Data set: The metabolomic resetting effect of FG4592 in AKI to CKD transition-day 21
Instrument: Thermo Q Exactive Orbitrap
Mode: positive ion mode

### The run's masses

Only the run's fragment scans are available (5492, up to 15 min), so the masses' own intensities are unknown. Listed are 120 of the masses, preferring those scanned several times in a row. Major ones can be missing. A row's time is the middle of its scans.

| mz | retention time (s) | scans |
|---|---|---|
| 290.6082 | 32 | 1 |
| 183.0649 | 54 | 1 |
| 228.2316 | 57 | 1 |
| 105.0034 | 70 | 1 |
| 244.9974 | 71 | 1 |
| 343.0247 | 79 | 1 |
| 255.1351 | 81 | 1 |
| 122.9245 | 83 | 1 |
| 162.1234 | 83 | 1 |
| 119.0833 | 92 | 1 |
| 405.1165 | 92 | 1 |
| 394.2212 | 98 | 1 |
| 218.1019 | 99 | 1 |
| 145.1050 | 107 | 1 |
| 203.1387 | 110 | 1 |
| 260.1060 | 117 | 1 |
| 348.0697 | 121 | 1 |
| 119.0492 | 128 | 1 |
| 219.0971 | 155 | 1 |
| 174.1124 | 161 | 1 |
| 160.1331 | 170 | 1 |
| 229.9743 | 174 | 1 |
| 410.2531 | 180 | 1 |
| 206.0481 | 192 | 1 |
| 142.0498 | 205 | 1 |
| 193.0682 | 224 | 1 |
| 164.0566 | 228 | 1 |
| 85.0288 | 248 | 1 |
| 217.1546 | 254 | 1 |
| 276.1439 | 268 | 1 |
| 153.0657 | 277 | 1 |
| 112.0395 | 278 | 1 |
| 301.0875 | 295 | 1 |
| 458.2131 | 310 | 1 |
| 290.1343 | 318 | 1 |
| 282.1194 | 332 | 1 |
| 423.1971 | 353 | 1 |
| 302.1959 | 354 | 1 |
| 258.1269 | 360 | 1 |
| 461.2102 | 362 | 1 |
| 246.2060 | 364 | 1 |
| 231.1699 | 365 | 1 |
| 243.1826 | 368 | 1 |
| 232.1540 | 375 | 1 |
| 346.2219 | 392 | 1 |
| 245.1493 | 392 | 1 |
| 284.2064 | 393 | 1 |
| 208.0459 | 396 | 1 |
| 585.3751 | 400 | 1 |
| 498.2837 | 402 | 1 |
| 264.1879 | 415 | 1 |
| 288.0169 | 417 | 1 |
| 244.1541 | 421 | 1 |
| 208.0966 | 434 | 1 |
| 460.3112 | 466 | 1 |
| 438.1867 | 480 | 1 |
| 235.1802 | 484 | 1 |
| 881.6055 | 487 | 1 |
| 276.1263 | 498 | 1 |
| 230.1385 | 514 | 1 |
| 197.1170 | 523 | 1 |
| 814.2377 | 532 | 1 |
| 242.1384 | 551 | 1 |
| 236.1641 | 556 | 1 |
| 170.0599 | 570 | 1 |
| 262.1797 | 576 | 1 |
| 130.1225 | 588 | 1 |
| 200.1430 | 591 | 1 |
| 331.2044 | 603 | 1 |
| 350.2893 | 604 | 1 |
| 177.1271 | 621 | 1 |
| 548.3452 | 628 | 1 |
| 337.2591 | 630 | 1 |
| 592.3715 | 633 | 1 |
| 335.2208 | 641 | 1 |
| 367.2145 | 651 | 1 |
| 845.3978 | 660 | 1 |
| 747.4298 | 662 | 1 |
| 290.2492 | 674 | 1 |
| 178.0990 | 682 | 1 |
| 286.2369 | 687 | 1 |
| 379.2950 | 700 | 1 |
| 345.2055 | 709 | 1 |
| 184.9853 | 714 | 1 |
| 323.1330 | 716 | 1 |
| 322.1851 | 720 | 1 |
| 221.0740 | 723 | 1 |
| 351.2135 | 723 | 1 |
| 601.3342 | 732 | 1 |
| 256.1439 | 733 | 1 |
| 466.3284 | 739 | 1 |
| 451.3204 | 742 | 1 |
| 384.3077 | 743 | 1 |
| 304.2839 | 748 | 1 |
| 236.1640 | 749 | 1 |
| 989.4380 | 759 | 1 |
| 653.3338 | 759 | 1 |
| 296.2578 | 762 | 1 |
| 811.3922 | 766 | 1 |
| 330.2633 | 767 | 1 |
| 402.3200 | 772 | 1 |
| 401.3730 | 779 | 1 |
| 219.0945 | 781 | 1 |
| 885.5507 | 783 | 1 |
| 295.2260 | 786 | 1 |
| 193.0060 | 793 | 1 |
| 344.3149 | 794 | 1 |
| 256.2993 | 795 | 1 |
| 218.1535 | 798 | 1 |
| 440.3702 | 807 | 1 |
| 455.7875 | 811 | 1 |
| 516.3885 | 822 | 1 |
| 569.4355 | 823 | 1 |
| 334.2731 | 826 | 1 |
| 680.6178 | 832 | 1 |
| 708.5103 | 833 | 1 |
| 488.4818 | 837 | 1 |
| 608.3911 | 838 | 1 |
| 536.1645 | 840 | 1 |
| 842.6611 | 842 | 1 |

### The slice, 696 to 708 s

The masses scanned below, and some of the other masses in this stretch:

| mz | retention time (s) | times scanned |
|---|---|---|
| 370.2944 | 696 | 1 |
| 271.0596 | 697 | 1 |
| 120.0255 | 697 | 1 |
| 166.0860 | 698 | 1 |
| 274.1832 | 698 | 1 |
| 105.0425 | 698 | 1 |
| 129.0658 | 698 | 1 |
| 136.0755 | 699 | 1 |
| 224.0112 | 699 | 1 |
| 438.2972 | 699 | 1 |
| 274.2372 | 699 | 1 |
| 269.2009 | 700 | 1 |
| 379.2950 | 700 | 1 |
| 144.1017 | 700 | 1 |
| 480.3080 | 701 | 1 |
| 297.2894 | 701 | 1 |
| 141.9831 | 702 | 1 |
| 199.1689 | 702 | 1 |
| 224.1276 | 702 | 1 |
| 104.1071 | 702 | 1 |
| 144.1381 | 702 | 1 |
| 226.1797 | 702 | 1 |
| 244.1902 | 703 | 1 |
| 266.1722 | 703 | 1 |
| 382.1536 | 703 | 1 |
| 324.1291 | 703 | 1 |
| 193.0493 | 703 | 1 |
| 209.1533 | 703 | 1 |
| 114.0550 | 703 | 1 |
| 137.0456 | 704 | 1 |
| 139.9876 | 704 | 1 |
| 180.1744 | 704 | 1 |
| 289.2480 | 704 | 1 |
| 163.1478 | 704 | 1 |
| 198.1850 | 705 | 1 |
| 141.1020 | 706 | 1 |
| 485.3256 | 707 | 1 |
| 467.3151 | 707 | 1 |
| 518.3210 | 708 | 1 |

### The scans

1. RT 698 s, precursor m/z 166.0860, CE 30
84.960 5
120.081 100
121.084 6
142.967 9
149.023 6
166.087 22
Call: Composition C9H12NO2+; not identified further.
Annotated peaks: m/z 120.081 C8H10N+; m/z 166.087 C9H12NO2+ (precursor)

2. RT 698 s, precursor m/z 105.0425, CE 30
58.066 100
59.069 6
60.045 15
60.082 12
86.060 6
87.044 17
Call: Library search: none. No formula scored well.

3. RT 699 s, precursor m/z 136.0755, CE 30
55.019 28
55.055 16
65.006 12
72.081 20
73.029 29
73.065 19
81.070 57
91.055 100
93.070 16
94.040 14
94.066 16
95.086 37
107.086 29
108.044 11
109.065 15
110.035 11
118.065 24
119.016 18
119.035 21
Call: Composition C8H10NO+; not identified further.
Annotated peaks: m/z 55.019 C3H3O+; m/z 55.055 C4H7+; m/z 81.070 C6H9+; m/z 91.055 C7H7+; m/z 93.070 C7H9+; m/z 94.066 C6H8N+; m/z 108.044 C6H6NO+; m/z 109.065 C7H9O+; m/z 118.065 C8H8N+

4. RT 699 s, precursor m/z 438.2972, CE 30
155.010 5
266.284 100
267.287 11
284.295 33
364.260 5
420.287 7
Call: Lipid LPE O-16:1 (C21H44NO6P, [M+H]+), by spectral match.
Annotated peaks: m/z 266.284 C18H36N+; m/z 284.295 C18H38NO+

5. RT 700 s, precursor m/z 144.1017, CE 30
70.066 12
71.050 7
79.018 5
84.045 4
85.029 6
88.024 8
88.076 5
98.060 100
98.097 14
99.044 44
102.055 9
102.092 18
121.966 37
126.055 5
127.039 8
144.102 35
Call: Composition C7H14NO2+; not identified further.
Annotated peaks: m/z 70.066 C4H8N+; m/z 71.050 C4H7O+; m/z 79.018 C5H3O+; m/z 84.045 C4H6NO+; m/z 85.029 C4H5O2+; m/z 88.076 C4H10NO+; m/z 98.060 C5H8NO+; m/z 98.097 C6H12N+; m/z 99.044 C5H7O2+; m/z 102.055 C4H8NO2+; m/z 102.092 C5H12NO+; m/z 144.102 C7H14NO2+ (precursor)

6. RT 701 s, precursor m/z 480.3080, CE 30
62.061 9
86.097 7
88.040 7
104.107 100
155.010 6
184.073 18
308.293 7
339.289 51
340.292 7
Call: Composition C23H47NO7P+; not identified further.
Annotated peaks: m/z 62.061 C2H8NO+; m/z 86.097 C5H12N+; m/z 88.040 C3H6NO2+; m/z 104.107 C5H14NO+; m/z 155.010 C3H8O5P+; m/z 184.073 C5H15NO4P+

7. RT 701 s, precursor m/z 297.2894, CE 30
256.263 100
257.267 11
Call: Best ion formula, uncertain: C18H37N2O+. This ion alone may not settle the call.
Annotated peaks: m/z 256.263 C16H34NO+

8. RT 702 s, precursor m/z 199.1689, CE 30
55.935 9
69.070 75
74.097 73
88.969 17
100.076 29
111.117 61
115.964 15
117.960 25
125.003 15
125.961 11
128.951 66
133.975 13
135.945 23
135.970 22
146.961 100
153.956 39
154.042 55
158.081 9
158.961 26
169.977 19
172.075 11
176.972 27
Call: Composition C12H23O2+; not identified further. Much of the strong signal is not assigned to this ion. The spectrum may be mixed.

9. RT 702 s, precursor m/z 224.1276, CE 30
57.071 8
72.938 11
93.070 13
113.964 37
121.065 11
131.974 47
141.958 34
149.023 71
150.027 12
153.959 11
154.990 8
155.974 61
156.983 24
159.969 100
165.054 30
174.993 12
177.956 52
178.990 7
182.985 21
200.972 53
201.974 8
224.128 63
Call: Best ion formula, uncertain: C12H18NO3+. Much of the strong signal is not assigned to this ion. The spectrum may be mixed.

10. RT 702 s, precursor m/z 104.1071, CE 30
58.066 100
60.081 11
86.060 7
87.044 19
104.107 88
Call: [M]+ of C5H14NO: Choline, C[N+](C)(C)CCO. This scan alone may not settle the call. The spectrum may be mixed.
Annotated peaks: m/z 58.066 C3H8N+ dimethyliminium; m/z 60.081 C3H10N+ protonated trimethylamine; m/z 104.107 C5H14NO+ (precursor)
Structure candidates for C5H14NO [M]+, most likely first: Choline, C[N+](C)(C)CCO: 91%; other: 9%

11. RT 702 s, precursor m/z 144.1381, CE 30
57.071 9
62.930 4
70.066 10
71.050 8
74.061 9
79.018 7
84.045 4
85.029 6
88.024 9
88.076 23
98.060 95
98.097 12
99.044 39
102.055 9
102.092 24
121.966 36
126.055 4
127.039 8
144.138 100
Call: Ion C8H18NO+, likely [M+H]+ of C8H17NO; structure open. The spectrum may be mixed.

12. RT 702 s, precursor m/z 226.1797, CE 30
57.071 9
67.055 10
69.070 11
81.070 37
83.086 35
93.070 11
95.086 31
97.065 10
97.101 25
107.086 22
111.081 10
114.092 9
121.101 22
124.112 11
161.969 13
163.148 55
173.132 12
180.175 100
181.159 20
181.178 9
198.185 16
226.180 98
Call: Composition C13H24NO2+; not identified further.
Annotated peaks: m/z 57.071 C4H9+; m/z 67.055 C5H7+; m/z 69.070 C5H9+; m/z 81.070 C6H9+; m/z 83.086 C6H11+; m/z 93.070 C7H9+; m/z 95.086 C7H11+; m/z 97.065 C6H9O+; m/z 97.101 C7H13+; m/z 107.086 C8H11+; m/z 111.081 C7H11O+; m/z 114.092 C6H12NO+; m/z 121.101 C9H13+; m/z 124.112 C8H14N+; m/z 163.148 C12H19+; m/z 173.132 C13H17+; m/z 180.175 C12H22N+; m/z 181.159 C12H21O+; m/z 198.185 C12H24NO+; m/z 226.180 C13H24NO2+ (precursor)

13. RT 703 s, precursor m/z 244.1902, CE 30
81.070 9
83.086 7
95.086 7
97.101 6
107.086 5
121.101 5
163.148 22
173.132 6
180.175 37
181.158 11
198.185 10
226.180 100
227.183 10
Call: Ion C13H26NO3+, likely [M+H]+ of C13H25NO3; structure open.
Annotated peaks: m/z 81.070 C6H9+; m/z 83.086 C6H11+; m/z 95.086 C7H11+; m/z 97.101 C7H13+; m/z 107.086 C8H11+; m/z 121.101 C9H13+; m/z 163.148 C12H19+; m/z 173.132 C13H17+; m/z 180.175 C12H22N+; m/z 181.158 C12H21O+; m/z 198.185 C12H24NO+; m/z 226.180 C13H24NO2+
Structure candidates for C13H25NO3 [M+H]+, most likely first: 13-amino-13-oxotridecanoic acid, NC(=O)CCCCCCCCCCCC(=O)O (in silico): 21%; other: 79%

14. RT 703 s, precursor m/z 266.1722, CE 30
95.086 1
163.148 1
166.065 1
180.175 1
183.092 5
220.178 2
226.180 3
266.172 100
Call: Elutes with scan 13, and together they fit one molecule, C13H25NO3, as [M+H]+ there and [M+Na]+ here. So this ion is probably C13H25NNaO3+.

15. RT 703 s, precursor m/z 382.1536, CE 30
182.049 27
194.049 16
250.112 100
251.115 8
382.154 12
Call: Likely CSc1nc(NCC=C(C)C)c2ncn(C3OC(CO)C(O)C3O)c2n1 (C16H23N5O4S, [M+H]+).
Structure candidates for C16H23N5O4S [M+H]+, most likely first: CSc1nc(NCC=C(C)C)c2ncn(C3OC(CO)C(O)C3O)c2n1: 75%; other: 25%

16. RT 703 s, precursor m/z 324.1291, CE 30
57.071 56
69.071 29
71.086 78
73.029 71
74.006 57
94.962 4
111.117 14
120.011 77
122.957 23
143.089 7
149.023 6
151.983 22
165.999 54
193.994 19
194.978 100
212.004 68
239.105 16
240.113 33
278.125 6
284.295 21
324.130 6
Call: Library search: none. Formula candidates: C13H26NO4S2+ 0.24. Small ions: 111.117 C8H15+, 73.029 C3H5O2+, 71.086 C5H11+, 69.071 C5H9+.

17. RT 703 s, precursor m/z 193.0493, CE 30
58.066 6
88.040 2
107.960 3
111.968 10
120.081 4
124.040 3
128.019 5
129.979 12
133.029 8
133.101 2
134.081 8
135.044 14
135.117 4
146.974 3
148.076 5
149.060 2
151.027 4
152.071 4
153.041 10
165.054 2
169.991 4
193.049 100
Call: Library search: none. No formula scored well. Precursor loses CO2 to 149.060, C2H4O2 to 133.029. Small ions: 124.040 C6H6NO2+, 88.040 C3H6NO2+.

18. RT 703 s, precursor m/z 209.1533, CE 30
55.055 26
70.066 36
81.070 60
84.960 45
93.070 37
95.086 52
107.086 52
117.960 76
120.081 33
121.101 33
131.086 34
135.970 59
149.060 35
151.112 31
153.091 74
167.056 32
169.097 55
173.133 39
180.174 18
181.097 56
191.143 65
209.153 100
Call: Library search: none. No formula scored well. Precursor loses H2O to 191.143, 2 H2O to 173.133, C4H8 to 153.091. Small ions: 121.101 C9H13+, 107.086 C8H11+, 95.086 C7H11+, 93.070 C7H9+, 81.070 C6H9+, 55.055 C4H7+.

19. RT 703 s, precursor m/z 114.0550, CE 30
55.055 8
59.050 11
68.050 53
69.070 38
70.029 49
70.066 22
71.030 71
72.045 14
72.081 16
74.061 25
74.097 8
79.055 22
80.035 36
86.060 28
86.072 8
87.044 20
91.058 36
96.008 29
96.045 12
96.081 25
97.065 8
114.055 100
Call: Ion C5H8NO2+, likely [M+H]+ of C5H7NO2; structure open. The spectrum may be mixed.

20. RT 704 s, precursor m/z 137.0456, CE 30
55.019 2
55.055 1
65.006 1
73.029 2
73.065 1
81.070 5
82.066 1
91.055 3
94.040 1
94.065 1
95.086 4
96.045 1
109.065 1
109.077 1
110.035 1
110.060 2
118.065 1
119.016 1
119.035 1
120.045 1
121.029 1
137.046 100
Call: Composition C5H5N4O+; not identified further.

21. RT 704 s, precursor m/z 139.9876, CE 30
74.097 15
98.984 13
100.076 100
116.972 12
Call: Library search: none. No formula scored well.

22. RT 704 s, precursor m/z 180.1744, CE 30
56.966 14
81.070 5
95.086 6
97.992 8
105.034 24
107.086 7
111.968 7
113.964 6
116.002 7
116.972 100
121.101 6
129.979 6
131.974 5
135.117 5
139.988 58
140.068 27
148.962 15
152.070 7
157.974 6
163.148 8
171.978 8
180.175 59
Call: Composition C12H22N+; not identified further. Possibly formed in the source. Much of the strong signal is not assigned to this ion.

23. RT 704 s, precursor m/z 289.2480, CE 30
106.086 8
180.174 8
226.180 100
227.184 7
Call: Best ion formula, uncertain: C15H33N2O3+.
Annotated peaks: m/z 106.086 C4H12NO2+; m/z 226.180 C13H24NO2+

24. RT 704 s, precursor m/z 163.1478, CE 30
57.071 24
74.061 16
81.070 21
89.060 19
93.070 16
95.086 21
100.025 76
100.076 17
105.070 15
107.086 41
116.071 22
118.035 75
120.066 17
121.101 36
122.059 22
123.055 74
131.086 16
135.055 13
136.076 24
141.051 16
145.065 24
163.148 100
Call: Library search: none. No formula scored well. Precursor loses C3H6 to 121.101, C4H8 to 107.086. Small ions: 121.101 C9H13+, 107.086 C8H11+, 105.070 C8H9+, 95.086 C7H11+, 93.070 C7H9+, 81.070 C6H9+, 57.071 C4H9+. The spectrum may be mixed.

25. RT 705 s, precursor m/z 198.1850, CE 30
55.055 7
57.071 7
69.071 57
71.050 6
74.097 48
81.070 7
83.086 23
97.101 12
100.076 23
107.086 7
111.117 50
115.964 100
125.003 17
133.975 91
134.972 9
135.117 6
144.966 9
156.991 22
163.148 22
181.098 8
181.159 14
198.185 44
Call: Best ion formula, uncertain: C12H24NO+.
Annotated peaks: m/z 55.055 C4H7+; m/z 57.071 C4H9+; m/z 69.071 C5H9+; m/z 71.050 C4H7O+; m/z 74.097 C4H12N+; m/z 81.070 C6H9+; m/z 83.086 C6H11+; m/z 97.101 C7H13+; m/z 100.076 C5H10NO+; m/z 107.086 C8H11+; m/z 111.117 C8H15+; m/z 135.117 C10H15+; m/z 163.148 C12H19+; m/z 181.159 C12H21O+; m/z 198.185 C12H24NO+ (precursor)

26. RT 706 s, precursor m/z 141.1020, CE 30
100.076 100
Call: Composition C7H13N2O+; not identified further.
Annotated peaks: m/z 100.076 C5H10NO+

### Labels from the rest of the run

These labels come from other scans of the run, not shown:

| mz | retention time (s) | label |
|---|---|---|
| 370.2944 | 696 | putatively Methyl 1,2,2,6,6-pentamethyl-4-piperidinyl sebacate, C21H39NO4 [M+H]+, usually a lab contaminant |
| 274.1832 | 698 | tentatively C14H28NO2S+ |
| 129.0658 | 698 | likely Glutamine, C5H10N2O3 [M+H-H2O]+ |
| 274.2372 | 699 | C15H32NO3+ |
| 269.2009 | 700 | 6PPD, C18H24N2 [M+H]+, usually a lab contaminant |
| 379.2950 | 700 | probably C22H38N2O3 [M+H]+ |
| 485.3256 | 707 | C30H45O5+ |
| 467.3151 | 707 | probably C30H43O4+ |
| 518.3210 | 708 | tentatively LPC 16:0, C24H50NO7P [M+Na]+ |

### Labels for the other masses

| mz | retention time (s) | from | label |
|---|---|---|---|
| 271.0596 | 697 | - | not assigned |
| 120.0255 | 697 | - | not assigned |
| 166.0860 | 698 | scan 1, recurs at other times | C9H12NO2+ (perhaps background, or a peak's tail) |
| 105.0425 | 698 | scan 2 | not assigned |
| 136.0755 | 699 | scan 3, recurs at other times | C8H10NO+ (perhaps background, or a peak's tail) |
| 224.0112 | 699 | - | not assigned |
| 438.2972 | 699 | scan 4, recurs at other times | putatively LPE O-16:1, C21H44NO6P [M+H]+ (perhaps background, or a peak's tail) |
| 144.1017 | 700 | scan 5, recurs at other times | C7H14NO2+ (perhaps background, or a peak's tail) |
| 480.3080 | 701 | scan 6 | C23H47NO7P+ |
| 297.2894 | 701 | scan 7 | tentatively C18H37N2O+ |
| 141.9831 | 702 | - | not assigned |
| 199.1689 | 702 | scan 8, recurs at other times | probably C12H23O2+ (the spectrum may be mixed) (perhaps background, or a peak's tail) |
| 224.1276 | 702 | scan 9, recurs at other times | tentatively C12H18NO3+ (the spectrum may be mixed) (perhaps background, or a peak's tail) |
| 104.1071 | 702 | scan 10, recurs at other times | likely Choline, C5H14NO [M]+ (the spectrum may be mixed) (perhaps background, or a peak's tail) |
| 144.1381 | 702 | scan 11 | probably C8H17NO [M+H]+ (the spectrum may be mixed) |
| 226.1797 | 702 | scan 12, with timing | probably [M+H-H2O]+ of the molecule that gives 244.1902 (C13H25NO3) |
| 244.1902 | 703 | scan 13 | probably C13H25NO3 [M+H]+ |
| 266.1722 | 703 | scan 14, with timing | probably [M+Na]+ of the molecule that gives 244.1902 (C13H25NO3) |
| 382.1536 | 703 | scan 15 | likely CSc1nc(NCC=C(C)C)c2ncn(C3OC(CO)C(O)C3O)c2n1, C16H23N5O4S [M+H]+ |
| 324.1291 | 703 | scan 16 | not assigned |
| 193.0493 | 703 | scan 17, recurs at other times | not assigned (perhaps background, or a peak's tail) |
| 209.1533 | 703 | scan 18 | not assigned |
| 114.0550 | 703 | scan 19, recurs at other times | probably C5H7NO2 [M+H]+ (the spectrum may be mixed) (perhaps background, or a peak's tail) |
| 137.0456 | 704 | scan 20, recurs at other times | probably C5H5N4O+ (perhaps background, or a peak's tail) |
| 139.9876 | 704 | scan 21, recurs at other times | not assigned (perhaps background, or a peak's tail) |
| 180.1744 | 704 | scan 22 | probably C12H22N+ (the spectrum may be mixed) |
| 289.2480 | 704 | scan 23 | tentatively C15H33N2O3+ |
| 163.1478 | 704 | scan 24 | not assigned |
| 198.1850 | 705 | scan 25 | tentatively C12H24NO+ |
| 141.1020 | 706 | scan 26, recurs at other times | C7H13N2O+ (perhaps background, or a peak's tail) |

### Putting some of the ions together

- At 703 s, 3 masses probably come from one molecule, C13H25NO3: 244.1902 [M+H]+, 266.1722 [M+Na]+ and 226.1797 [M+H-H2O]+.